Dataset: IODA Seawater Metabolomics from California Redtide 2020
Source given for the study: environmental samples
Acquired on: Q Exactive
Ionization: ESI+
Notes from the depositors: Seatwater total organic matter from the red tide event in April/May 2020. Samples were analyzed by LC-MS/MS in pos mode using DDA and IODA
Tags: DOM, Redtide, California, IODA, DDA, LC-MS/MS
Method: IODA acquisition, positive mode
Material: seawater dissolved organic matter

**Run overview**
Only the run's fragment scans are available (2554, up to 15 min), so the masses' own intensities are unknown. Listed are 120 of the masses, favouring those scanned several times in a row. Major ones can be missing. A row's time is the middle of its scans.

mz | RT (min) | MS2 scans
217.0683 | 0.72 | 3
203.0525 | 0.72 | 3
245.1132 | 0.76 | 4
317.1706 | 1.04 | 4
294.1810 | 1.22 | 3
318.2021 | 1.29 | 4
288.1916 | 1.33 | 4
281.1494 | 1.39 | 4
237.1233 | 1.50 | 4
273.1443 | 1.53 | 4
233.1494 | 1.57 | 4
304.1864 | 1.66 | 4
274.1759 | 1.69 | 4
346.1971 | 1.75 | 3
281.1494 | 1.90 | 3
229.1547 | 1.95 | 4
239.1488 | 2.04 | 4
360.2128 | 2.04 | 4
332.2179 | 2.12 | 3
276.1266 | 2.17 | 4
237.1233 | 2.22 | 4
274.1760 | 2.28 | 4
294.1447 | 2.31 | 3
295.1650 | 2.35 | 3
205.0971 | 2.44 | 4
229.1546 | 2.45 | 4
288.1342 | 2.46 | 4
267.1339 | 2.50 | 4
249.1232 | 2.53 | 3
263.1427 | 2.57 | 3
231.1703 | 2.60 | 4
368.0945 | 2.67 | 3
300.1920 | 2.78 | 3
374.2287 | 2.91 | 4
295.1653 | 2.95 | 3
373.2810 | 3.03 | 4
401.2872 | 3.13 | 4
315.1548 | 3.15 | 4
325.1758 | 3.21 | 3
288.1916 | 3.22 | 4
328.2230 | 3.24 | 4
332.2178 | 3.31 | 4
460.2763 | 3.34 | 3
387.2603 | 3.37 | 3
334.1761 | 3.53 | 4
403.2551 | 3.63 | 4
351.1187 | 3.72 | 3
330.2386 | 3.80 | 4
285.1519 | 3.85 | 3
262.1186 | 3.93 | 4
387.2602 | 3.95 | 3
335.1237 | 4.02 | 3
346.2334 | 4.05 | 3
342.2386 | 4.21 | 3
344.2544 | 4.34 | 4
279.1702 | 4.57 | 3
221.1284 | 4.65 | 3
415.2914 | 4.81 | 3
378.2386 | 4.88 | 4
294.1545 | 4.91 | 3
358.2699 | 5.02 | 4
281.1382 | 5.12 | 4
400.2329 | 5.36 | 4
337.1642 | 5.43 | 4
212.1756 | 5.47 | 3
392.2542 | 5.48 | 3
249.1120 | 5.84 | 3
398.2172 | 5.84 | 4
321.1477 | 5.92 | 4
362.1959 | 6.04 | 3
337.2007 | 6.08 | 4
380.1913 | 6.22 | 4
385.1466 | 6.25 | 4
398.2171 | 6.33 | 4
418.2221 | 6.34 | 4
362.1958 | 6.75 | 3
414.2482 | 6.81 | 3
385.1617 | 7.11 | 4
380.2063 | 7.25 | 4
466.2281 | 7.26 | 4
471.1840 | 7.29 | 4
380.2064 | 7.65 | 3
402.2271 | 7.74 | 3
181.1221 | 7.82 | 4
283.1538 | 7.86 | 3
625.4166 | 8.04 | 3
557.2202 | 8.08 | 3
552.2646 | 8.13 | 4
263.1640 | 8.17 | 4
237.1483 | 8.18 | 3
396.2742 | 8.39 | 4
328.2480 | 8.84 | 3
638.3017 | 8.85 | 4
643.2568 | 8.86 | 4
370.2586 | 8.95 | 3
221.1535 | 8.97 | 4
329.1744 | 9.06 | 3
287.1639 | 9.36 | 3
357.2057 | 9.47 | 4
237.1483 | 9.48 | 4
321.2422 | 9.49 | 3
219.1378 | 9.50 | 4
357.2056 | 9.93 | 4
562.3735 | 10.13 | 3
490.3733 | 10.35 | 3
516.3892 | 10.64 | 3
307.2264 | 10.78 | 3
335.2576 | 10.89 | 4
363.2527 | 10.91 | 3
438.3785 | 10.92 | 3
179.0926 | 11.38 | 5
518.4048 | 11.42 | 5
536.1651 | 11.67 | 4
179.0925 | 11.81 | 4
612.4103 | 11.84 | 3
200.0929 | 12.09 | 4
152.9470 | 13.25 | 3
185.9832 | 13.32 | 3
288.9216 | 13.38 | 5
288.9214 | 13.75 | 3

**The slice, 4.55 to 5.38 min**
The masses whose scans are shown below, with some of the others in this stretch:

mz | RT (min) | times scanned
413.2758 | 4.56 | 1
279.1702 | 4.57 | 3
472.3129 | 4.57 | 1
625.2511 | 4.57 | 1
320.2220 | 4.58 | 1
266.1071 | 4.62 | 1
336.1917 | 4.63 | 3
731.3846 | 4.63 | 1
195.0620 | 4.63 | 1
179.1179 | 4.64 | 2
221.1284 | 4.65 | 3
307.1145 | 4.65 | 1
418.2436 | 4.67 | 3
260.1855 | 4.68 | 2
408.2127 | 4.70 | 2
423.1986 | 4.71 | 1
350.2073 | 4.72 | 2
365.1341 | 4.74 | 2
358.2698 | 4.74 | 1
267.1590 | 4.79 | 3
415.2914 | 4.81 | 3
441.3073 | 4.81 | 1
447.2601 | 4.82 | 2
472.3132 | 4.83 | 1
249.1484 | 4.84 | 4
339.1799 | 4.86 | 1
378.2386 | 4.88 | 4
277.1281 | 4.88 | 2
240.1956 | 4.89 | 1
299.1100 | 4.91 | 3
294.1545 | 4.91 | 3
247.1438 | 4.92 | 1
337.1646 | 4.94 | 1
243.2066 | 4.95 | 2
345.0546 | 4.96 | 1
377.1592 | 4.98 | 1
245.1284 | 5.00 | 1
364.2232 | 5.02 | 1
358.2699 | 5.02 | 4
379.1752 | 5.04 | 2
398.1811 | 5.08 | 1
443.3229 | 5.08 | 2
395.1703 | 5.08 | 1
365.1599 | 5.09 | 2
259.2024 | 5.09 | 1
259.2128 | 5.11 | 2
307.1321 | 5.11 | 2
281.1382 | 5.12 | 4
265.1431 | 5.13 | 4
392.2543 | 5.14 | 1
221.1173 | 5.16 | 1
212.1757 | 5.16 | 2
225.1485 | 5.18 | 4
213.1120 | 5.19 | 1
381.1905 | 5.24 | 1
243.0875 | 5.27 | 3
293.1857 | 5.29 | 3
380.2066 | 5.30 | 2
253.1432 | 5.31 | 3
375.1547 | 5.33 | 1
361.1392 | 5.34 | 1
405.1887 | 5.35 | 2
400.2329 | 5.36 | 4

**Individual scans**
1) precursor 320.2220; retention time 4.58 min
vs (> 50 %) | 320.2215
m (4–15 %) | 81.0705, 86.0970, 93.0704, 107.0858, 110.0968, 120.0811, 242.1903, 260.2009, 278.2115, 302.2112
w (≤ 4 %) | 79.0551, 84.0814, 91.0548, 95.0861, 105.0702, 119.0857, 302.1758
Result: Ion formula C19H30NO3+; adduct and structure open. Confidence 1.00.
Fragment ions:
320.2215 precursor
302.2112 C19H28NO2+ (loss of H2O)
278.2115 C17H28NO2+ (loss of C2H2O)
260.2009 C17H26NO+ (loss of C2H4O2)
242.1903 C17H24N+ (loss of C2H6O3)
120.0811 C8H10N+
119.0857 C9H11+
110.0968 C7H12N+
107.0858 C8H11+
105.0702 C8H9+
95.0861 C7H11+
93.0704 C7H9+
91.0548 C7H7+
86.0970 C5H12N+
84.0814 C5H10N+
81.0705 C6H9+
79.0551 C6H7+

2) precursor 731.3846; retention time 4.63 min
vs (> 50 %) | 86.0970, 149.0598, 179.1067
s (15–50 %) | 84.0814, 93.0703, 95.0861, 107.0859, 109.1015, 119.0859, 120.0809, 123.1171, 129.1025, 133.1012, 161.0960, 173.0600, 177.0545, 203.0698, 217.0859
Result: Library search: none. No confident formula. Small ions: 129.1025 C6H13N2O+, 123.1171 C9H15+, 120.0809 C8H10N+, 119.0859 C9H11+, 109.1015 C8H13+, 107.0859 C8H11+, 95.0861 C7H11+, 93.0703 C7H9+, 86.0970 C5H12N+. Commonly read as 120.0809 (phenylalanine immonium), 86.0970 (leucine or isoleucine immonium), though other structures fit.

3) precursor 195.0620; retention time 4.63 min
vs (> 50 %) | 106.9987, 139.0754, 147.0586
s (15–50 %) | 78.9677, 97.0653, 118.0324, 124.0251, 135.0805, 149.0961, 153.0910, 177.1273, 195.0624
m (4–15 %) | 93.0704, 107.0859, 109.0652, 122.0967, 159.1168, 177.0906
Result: Likely formula C6H14N2OS2 ([M+H]+, ion C6H15N2OS2+). Confidence 0.94. Class: Carboxylic acids and derivatives.
Fragment ions:
195.0624 precursor
147.0586 C5H11N2OS+ (loss of CH4S)
124.0251 C3H10NS2+ (loss of C3H5NO)
118.0324 C4H8NOS+ (loss of C2H7NS)
106.9987 C3H7S2+ (loss of C3H8N2O)
97.0653 C6H9O+
78.9677 CH3S2+
Ranked candidates for C6H14N2OS2 [M+H]+:
0.21 CSSCCNC(=O)CCN (in silico)
0.79 other

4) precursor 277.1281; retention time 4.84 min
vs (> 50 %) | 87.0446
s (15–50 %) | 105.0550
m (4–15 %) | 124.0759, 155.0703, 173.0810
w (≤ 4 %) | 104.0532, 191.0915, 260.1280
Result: [M+H]+ of C12H20O7; best candidate, uncertain: 3R-[3R-(3R-Hydroxybutyryloxy)-butyryloxy)buteric acid, CC(O)CC(=O)OC(C)CC(=O)OC(C)CC(=O)O. Confidence 0.53.
Fragment ions:
173.0810 C8H13O4+
155.0703 C8H11O3+
105.0550 C4H9O3+
87.0446 C4H7O2+
Ranked candidates for C12H20O7 [M+H]+:
0.53 3R-[3R-(3R-Hydroxybutyryloxy)-butyryloxy)buteric acid, CC(O)CC(=O)OC(C)CC(=O)OC(C)CC(=O)O
0.47 other

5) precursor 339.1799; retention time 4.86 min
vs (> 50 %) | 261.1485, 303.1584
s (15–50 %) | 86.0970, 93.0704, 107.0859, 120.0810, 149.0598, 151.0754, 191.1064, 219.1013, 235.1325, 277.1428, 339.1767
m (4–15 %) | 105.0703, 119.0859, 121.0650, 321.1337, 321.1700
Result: Level 4: C18H26O6 | [M+H]+.
Fragment ions:
339.1767 precursor
321.1700 C18H25O5+ (loss of H2O)
303.1584 C18H23O4+ (loss of 2 H2O)
277.1428 C16H21O4+ (loss of C2H6O2)
261.1485 C16H21O3+ (loss of C2H6O3)
235.1325 C14H19O3+
219.1013 C13H15O3+
191.1064 C12H15O2+
151.0754 C9H11O2+
149.0598 C9H9O2+
121.0650 C8H9O+
119.0859 C9H11+
107.0859 C8H11+
105.0703 C8H9+
93.0704 C7H9+

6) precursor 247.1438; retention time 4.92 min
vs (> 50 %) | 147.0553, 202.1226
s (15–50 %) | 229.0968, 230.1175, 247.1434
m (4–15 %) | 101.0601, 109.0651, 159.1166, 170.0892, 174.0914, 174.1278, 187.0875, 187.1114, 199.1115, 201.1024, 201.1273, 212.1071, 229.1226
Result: Ion formula C14H19N2O2+; adduct and structure open. Confidence 1.00.
Fragment ions:
247.1434 precursor
230.1175 C14H16NO2+ (loss of NH3)
212.1071 C14H14NO+ (loss of H2O + NH3)
202.1226 C13H16NO+ (loss of CH3NO)
201.1024 C12H13N2O+ (loss of C2H6O)
187.1114 C13H15O+ (loss of CH4N2O)
187.0875 C11H11N2O+ (loss of C3H8O)
174.1278 C12H16N+ (loss of C2H3NO2)
174.0914 C11H12NO+ (loss of C3H7NO)
159.1166 C12H15+ (loss of C2H4N2O2)
147.0553 C8H7N2O+
109.0651 C7H9O+
101.0601 C5H9O2+

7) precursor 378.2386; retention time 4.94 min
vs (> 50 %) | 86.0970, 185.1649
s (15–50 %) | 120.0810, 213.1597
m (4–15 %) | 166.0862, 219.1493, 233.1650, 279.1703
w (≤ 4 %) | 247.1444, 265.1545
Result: [M+H]+ of C20H31N3O4; a weak lead is Ile-Val-Phe, CCC(C)C(N)C(=O)NC(C(=O)NC(Cc1ccccc1)C(=O)O)C(C)C or something close to it. Confidence 0.52. Class: Polypeptides.
Fragment ions:
279.1703 C15H23N2O3+ (loss of C5H9NO)
233.1650 C14H21N2O+
219.1493 C13H19N2O+
213.1597 C11H21N2O2+
185.1649 C10H21N2O+
166.0862 C9H12NO2+
120.0810 C8H10N+
86.0970 C5H12N+
Ranked candidates for C20H31N3O4 [M+H]+:
0.13 Ile-Val-Phe, CCC(C)C(N)C(=O)NC(C(=O)NC(Cc1ccccc1)C(=O)O)C(C)C
0.10 Leu-Val-Phe, CC(C)CC(N)C(=O)NC(C(=O)NC(Cc1ccccc1)C(=O)O)C(C)C
0.07 Val-Leu-Phe, CC(C)CC(NC(=O)C(N)C(C)C)C(=O)NC(Cc1ccccc1)C(=O)O
0.06 Val-Ile-Phe, CCC(C)C(NC(=O)C(N)C(C)C)C(=O)NC(Cc1ccccc1)C(=O)O
0.64 other

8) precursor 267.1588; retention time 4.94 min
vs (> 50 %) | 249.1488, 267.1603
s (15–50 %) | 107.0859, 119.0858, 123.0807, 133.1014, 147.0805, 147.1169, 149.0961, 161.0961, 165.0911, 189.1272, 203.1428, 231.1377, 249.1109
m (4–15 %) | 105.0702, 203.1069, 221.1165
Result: Level 3: related to the [M+H]+ ion of parthenolide, C=C1C(=O)OC2C1CCC(C)=CCCC1(C)OC21, with +H2O (+18.0106 Da). That gives C15H23O4+. The scaffold is a hypothesis.
Fragment ions:
267.1603 precursor
249.1488 C15H21O3+ (loss of H2O)
231.1377 C15H19O2+ (loss of 2 H2O)
221.1165 C13H17O3+ (loss of C2H6O)
203.1428 C14H19O+ (loss of CH2O2 + H2O)
203.1069 C13H15O2+
189.1272 C13H17O+ (loss of C2H6O3)
165.0911 C10H13O2+
161.0961 C11H13O+
149.0961 C10H13O+
147.1169 C11H15+
147.0805 C10H11O+
123.0807 C8H11O+
119.0858 C9H11+
107.0859 C8H11+
105.0702 C8H9+

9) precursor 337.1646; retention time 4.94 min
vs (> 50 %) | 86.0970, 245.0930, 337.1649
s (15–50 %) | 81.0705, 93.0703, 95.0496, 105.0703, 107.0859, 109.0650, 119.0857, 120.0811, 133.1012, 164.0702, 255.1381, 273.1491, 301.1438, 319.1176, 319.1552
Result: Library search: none. No confident formula. Precursor loses H2O to 319.1552, 2 H2O to 301.1438, CH2O2 + H2O to 273.1491. Small ions: 120.0811 C8H10N+, 119.0857 C9H11+, 109.0650 C7H9O+, 107.0859 C8H11+, 105.0703 C8H9+, 95.0496 C6H7O+, 93.0703 C7H9+, 86.0970 C5H12N+, 81.0705 C6H9+. Commonly read as 120.0811 (phenylalanine immonium), 86.0970 (leucine or isoleucine immonium), though other structures fit.

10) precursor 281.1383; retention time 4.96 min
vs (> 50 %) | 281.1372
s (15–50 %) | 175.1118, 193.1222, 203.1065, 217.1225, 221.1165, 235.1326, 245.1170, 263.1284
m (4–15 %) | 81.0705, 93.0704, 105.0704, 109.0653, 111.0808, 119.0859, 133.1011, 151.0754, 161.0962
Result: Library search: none. No confident formula. Precursor loses H2O to 263.1284, 2 H2O to 245.1170, CH2O2 to 235.1326, CH2O2 + H2O to 217.1225. Small ions: 119.0859 C9H11+, 111.0808 C7H11O+, 109.0653 C7H9O+, 105.0704 C8H9+, 93.0704 C7H9+.

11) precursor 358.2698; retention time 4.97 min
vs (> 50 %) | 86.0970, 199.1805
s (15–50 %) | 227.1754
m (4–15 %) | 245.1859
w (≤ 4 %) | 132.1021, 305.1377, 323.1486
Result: Likely formula C18H35N3O4 ([M+H]+, ion C18H36N3O4+). Confidence 0.98.
Fragment ions:
245.1859 C12H25N2O3+
227.1754 C12H23N2O2+
199.1805 C11H23N2O+
86.0970 C5H12N+
Ranked candidates for C18H35N3O4 [M+H]+:
0.15 Leu-leu-leu, CC(C)CC(N)C(=O)NC(CC(C)C)C(=O)NC(CC(C)C)C(=O)O
0.04 Ile-Ile-Ile, CCC(C)C(N)C(=O)NC(C(=O)NC(C(=O)O)C(C)CC)C(C)CC
0.81 other

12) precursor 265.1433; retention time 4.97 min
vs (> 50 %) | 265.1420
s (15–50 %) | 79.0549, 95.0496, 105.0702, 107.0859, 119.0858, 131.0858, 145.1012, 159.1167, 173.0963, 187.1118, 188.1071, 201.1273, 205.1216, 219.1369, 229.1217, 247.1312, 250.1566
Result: Likely formula C15H20O4 ([M+H]+, ion C15H21O4+). Confidence 0.84.
Fragment ions:
265.1420 precursor
229.1217 C15H17O2+ (loss of 2 H2O)
205.1216 C13H17O2+ (loss of C2H4O2)
201.1273 C14H17O+ (loss of CH2O2 + H2O)
187.1118 C13H15O+ (loss of C2H6O3)
173.0963 C12H13O+ (loss of C3H8O3)
159.1167 C12H15+
119.0858 C9H11+
107.0859 C8H11+
105.0702 C8H9+
95.0496 C6H7O+
79.0549 C6H7+

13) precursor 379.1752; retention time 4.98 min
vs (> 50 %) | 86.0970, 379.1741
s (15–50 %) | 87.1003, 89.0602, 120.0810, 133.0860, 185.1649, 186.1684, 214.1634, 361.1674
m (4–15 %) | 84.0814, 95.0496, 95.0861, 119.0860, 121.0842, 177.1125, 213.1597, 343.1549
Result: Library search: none. No confident formula. Precursor loses 2 H2O to 343.1549. Small ions: 120.0810 C8H10N+, 119.0860 C9H11+, 95.0861 C7H11+, 95.0496 C6H7O+, 89.0602 C4H9O2+, 86.0970 C5H12N+, 84.0814 C5H10N+. Commonly read as 120.0810 (phenylalanine immonium), 89.0602 (polyethylene glycol unit), 86.0970 (leucine or isoleucine immonium), though other structures fit.

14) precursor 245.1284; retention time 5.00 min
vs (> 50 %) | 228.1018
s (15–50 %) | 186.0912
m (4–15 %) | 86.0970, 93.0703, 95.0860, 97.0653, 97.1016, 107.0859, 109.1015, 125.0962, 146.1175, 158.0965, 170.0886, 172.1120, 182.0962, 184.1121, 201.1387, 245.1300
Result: Ion formula C14H17N2O2+; adduct and structure open. Confidence 1.00.
Fragment ions:
245.1300 precursor
228.1018 C14H14NO2+ (loss of NH3)
201.1387 C13H17N2+ (loss of CO2)
186.0912 C12H12NO+ (loss of C2H5NO)
184.1121 C13H14N+ (loss of CH3NO2)
182.0962 C13H12N+ (loss of CH5NO2)
172.1120 C12H14N+ (loss of C2H3NO2)
158.0965 C11H12N+ (loss of C3H5NO2)
125.0962 C8H13O+
109.1015 C8H13+
107.0859 C8H11+
97.1016 C7H13+
97.0653 C6H9O+
95.0860 C7H11+
93.0703 C7H9+
86.0970 C5H12N+

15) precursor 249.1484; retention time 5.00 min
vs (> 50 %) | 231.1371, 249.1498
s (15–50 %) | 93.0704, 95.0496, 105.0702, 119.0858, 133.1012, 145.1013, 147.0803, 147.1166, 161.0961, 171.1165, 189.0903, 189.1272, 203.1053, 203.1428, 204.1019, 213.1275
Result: Ion formula C15H21O3+; adduct and structure open. Confidence 1.00.
Fragment ions:
249.1498 precursor
213.1275 C15H17O+ (loss of 2 H2O)
203.1428 C14H19O+ (loss of CH2O2)
189.1272 C13H17O+ (loss of C2H4O2)
189.0903 C12H13O2+ (loss of C3H8O)
171.1165 C13H15+ (loss of C2H6O3)
161.0961 C11H13O+ (loss of C4H8O2)
147.1166 C11H15+
147.0803 C10H11O+
119.0858 C9H11+
105.0702 C8H9+
95.0496 C6H7O+
93.0704 C7H9+

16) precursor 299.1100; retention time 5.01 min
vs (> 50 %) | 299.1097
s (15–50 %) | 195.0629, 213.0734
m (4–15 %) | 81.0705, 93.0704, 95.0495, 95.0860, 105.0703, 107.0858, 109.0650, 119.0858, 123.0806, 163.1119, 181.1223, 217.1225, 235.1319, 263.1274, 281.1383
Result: Elutes with scan 4, and the two masses fit one molecule, C12H20O7, as [M+H]+ there and [M+Na]+ here. Going by this scan only: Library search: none. No confident formula. Small ions: 123.0806 C8H11O+, 119.0858 C9H11+, 109.0650 C7H9O+, 107.0858 C8H11+, 105.0703 C8H9+, 95.0860 C7H11+, 95.0495 C6H7O+, 93.0704 C7H9+, 81.0705 C6H9+.

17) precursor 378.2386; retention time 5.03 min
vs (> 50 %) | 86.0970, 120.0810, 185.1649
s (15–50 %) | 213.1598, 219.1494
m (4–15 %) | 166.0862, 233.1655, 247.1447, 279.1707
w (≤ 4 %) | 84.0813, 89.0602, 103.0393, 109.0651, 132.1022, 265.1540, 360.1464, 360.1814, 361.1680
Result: [M+H]+ of C20H31N3O4; a weak lead is Ile-Val-Phe, CCC(C)C(N)C(=O)NC(C(=O)NC(Cc1ccccc1)C(=O)O)C(C)C or something close to it. Confidence 0.52. Class: Polypeptides.
Fragment ions:
279.1707 C15H23N2O3+ (loss of C5H9NO)
247.1447 C14H19N2O2+
233.1655 C14H21N2O+
219.1494 C13H19N2O+
213.1598 C11H21N2O2+
185.1649 C10H21N2O+
166.0862 C9H12NO2+
120.0810 C8H10N+
86.0970 C5H12N+
Ranked candidates for C20H31N3O4 [M+H]+:
0.13 Ile-Val-Phe, CCC(C)C(N)C(=O)NC(C(=O)NC(Cc1ccccc1)C(=O)O)C(C)C
0.10 Leu-Val-Phe, CC(C)CC(N)C(=O)NC(C(=O)NC(Cc1ccccc1)C(=O)O)C(C)C
0.07 Val-Leu-Phe, CC(C)CC(NC(=O)C(N)C(C)C)C(=O)NC(Cc1ccccc1)C(=O)O
0.06 Val-Ile-Phe, CCC(C)C(NC(=O)C(N)C(C)C)C(=O)NC(Cc1ccccc1)C(=O)O
0.64 other

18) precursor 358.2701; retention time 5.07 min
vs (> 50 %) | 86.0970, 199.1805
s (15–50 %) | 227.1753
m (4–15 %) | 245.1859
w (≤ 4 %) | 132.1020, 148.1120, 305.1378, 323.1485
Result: Likely formula C18H35N3O4 ([M+H]+, ion C18H36N3O4+). Confidence 0.98.
Fragment ions:
245.1859 C12H25N2O3+
227.1753 C12H23N2O2+
199.1805 C11H23N2O+
86.0970 C5H12N+
Ranked candidates for C18H35N3O4 [M+H]+:
0.15 Leu-leu-leu, CC(C)CC(N)C(=O)NC(CC(C)C)C(=O)NC(CC(C)C)C(=O)O
0.04 Ile-Ile-Ile, CCC(C)C(N)C(=O)NC(C(=O)NC(C(=O)O)C(C)CC)C(C)CC
0.81 other

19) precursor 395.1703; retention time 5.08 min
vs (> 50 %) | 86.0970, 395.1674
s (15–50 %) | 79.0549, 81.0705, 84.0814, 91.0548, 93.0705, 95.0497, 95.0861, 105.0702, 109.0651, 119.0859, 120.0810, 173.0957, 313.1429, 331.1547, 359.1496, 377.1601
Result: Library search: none. Formula candidates: C21H23N4O4+ 0.12. Precursor loses H2O to 377.1601, 2 H2O to 359.1496, CH2O2 + H2O to 331.1547. Small ions: 120.0810 C8H10N+, 119.0859 C9H11+, 109.0651 C7H9O+, 105.0702 C8H9+, 95.0861 C7H11+, 95.0497 C6H7O+, 93.0705 C7H9+, 91.0548 C7H7+, 86.0970 C5H12N+. Commonly read as 120.0810 (phenylalanine immonium), 91.0548 (benzyl or tropylium), 86.0970 (leucine or isoleucine immonium), though other structures fit.

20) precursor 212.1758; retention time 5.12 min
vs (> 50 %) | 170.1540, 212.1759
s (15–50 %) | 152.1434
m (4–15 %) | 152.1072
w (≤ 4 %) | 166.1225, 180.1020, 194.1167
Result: Likely formula C11H21N3O ([M+H]+, ion C11H22N3O+). Confidence 0.82.
Fragment ions:
212.1759 precursor
170.1540 C10H20NO+ (loss of CH2N2)
152.1434 C10H18N+ (loss of CH4N2O)
152.1072 C9H14NO+ (loss of C2H8N2)

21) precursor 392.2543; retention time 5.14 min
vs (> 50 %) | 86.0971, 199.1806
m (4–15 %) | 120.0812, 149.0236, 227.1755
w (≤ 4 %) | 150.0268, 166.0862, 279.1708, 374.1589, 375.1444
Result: [M+H]+ of C21H33N3O4; a weak lead is Leu-Leu-Phe, CC(C)CC(N)C(=O)NC(CC(C)C)C(=O)NC(Cc1ccccc1)C(=O)O or something close to it. Confidence 0.52. Class: Polypeptides.
Fragment ions:
227.1755 C12H23N2O2+
199.1806 C11H23N2O+
149.0236 C8H5O3+
120.0812 C8H10N+
86.0971 C5H12N+
Ranked candidates for C21H33N3O4 [M+H]+:
0.21 Leu-Leu-Phe, CC(C)CC(N)C(=O)NC(CC(C)C)C(=O)NC(Cc1ccccc1)C(=O)O
0.05 Ile-Leu-Phe, CCC(C)C(N)C(=O)NC(CC(C)C)C(=O)NC(Cc1ccccc1)C(=O)O
0.05 Leu-Ile-Phe, CCC(C)C(NC(=O)C(N)CC(C)C)C(=O)NC(Cc1ccccc1)C(=O)O
0.04 Ile-Ile-Phe, CCC(C)C(N)C(=O)NC(C(=O)NC(Cc1ccccc1)C(=O)O)C(C)CC
0.65 other

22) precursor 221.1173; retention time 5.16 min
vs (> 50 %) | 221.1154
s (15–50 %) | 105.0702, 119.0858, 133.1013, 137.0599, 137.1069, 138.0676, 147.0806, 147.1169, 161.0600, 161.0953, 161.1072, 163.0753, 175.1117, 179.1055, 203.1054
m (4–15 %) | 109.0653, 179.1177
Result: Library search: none. No confident formula. Precursor loses CH2O2 to 175.1117, C2H4O2 to 161.0953, C2H2O3 to 147.1169. Small ions: 161.1072 C10H13N2+, 147.1169 C11H15+, 137.0599 C8H9O2+, 119.0858 C9H11+, 109.0653 C7H9O+, 105.0702 C8H9+.

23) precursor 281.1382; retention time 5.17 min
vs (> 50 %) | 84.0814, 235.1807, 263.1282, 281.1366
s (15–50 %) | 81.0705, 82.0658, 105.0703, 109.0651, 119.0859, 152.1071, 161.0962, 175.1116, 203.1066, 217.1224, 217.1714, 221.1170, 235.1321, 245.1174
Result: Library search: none. No confident formula. Precursor loses H2O to 263.1282, 2 H2O to 245.1174, CH2O2 to 235.1321, CH2O2 + H2O to 217.1224. Small ions: 152.1071 C9H14NO+, 119.0859 C9H11+, 109.0651 C7H9O+, 105.0703 C8H9+, 84.0814 C5H10N+. Commonly read as 84.0814 (lysine or pipecolate immonium), though other structures fit.

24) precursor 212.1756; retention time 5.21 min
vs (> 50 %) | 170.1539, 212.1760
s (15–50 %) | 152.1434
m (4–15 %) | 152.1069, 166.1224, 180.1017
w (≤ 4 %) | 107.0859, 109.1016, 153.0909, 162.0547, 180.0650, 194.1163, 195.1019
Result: Likely formula C11H21N3O ([M+H]+, ion C11H22N3O+). Confidence 0.80.
Fragment ions:
212.1760 precursor
170.1539 C10H20NO+ (loss of CH2N2)
166.1224 C10H16NO+ (loss of CH6N2)
152.1434 C10H18N+ (loss of CH4N2O)
152.1069 C9H14NO+ (loss of C2H8N2)

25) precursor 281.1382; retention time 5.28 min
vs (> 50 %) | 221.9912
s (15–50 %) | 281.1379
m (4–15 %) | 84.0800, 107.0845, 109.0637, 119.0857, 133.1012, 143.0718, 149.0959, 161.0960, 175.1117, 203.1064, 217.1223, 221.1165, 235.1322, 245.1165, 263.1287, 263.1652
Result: Likely formula C15H20O5 ([M+H]+, ion C15H21O5+). Much of the strong signal is not assigned to this ion.

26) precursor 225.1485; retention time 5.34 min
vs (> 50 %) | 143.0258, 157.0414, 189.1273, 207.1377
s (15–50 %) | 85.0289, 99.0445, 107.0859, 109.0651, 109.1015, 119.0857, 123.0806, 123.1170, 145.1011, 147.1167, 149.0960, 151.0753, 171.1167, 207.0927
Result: Likely formula C13H20O3 ([M+H]+, ion C13H21O3+). Confidence 0.96.
Fragment ions:
207.1377 C13H19O2+ (loss of H2O)
189.1273 C13H17O+ (loss of 2 H2O)
171.1167 C13H15+ (loss of 3 H2O)
151.0753 C9H11O2+ (loss of C4H10O)
149.0960 C10H13O+ (loss of C3H8O2)
147.1167 C11H15+ (loss of C2H6O3)
123.1170 C9H15+
123.0806 C8H11O+
119.0857 C9H11+
109.1015 C8H13+
109.0651 C7H9O+
107.0859 C8H11+
99.0445 C5H7O2+
85.0289 C4H5O2+

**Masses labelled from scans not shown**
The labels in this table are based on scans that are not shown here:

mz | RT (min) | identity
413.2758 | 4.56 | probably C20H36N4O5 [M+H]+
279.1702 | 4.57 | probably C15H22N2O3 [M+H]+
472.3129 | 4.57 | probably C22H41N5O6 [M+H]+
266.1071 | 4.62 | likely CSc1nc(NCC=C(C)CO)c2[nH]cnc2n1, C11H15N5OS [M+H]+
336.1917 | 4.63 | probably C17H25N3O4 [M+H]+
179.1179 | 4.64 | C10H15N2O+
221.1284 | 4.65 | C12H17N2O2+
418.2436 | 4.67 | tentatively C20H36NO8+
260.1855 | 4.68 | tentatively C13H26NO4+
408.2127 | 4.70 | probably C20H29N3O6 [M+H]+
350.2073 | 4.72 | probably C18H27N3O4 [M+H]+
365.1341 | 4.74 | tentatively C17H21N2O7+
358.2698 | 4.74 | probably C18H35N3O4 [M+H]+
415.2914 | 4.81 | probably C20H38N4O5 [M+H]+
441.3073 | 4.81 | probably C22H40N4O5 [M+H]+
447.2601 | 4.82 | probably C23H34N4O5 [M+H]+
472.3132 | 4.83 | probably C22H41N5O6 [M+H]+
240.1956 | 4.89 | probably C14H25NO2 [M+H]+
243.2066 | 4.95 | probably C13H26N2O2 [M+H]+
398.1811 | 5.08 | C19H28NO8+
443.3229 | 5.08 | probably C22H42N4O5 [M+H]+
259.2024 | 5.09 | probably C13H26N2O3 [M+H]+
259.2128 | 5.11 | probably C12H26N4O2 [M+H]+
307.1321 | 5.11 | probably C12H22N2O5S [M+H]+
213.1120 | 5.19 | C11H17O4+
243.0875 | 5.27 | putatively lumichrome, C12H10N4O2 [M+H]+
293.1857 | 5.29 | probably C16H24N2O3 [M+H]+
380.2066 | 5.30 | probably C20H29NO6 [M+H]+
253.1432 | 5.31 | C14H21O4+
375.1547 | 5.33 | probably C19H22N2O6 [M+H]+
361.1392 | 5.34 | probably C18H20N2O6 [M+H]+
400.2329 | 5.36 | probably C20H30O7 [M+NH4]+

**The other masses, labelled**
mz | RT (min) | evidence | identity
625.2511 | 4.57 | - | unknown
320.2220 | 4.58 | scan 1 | C19H30NO3+
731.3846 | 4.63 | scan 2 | unknown
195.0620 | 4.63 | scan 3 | probably C6H14N2OS2 [M+H]+
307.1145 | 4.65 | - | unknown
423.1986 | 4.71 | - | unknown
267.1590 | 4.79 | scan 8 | C15H23O4+
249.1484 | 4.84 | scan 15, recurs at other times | C15H21O3+ (perhaps background, or a peak's tail)
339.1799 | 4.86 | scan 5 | probably C18H26O6 [M+H]+
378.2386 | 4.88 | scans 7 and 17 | tentatively Ile-Val-Phe or an isomer, C20H31N3O4 [M+H]+
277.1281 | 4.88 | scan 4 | tentatively 3R-[3R-(3R-Hydroxybutyryloxy)-butyryloxy)buteric acid, C12H20O7 [M+H]+
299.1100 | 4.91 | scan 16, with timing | probably [M+Na]+ of the molecule that gives 277.1281 (C12H20O7)
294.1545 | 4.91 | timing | probably [M+NH4]+ of the molecule that gives 277.1281 (C12H20O7)
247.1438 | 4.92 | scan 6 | C14H19N2O2+
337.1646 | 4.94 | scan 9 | unknown
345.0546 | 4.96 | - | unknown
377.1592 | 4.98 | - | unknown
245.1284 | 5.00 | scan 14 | C14H17N2O2+
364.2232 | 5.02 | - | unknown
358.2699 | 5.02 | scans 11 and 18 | probably C18H35N3O4 [M+H]+
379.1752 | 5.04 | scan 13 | unknown
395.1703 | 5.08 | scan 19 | unknown
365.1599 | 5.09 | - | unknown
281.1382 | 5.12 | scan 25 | probably C15H20O5 [M+H]+ (the spectrum may be mixed)
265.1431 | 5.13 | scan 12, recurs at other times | probably C15H20O4 [M+H]+ (perhaps background, or a peak's tail)
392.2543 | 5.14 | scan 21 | tentatively Leu-Leu-Phe or an isomer, C21H33N3O4 [M+H]+
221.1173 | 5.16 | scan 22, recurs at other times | unknown (perhaps background, or a peak's tail)
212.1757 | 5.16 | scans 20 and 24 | probably C11H21N3O [M+H]+
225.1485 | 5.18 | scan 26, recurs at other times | probably C13H20O3 [M+H]+ (perhaps background, or a peak's tail)
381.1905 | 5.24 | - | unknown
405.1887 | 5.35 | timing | probably [M+Na]+ of the molecule that gives 400.2329 (C20H30O7)

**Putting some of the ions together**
- At 4.88 min, 3 masses probably come from one molecule, tentatively 3R-[3R-(3R-Hydroxybutyryloxy)-butyryloxy)buteric acid (C12H20O7): 277.1281 [M+H]+, 299.1100 [M+Na]+ and 294.1545 [M+NH4]+.
- At 5.36 min, 2 masses probably come from one molecule, C20H30O7: 400.2329 [M+NH4]+ and 405.1887 [M+Na]+.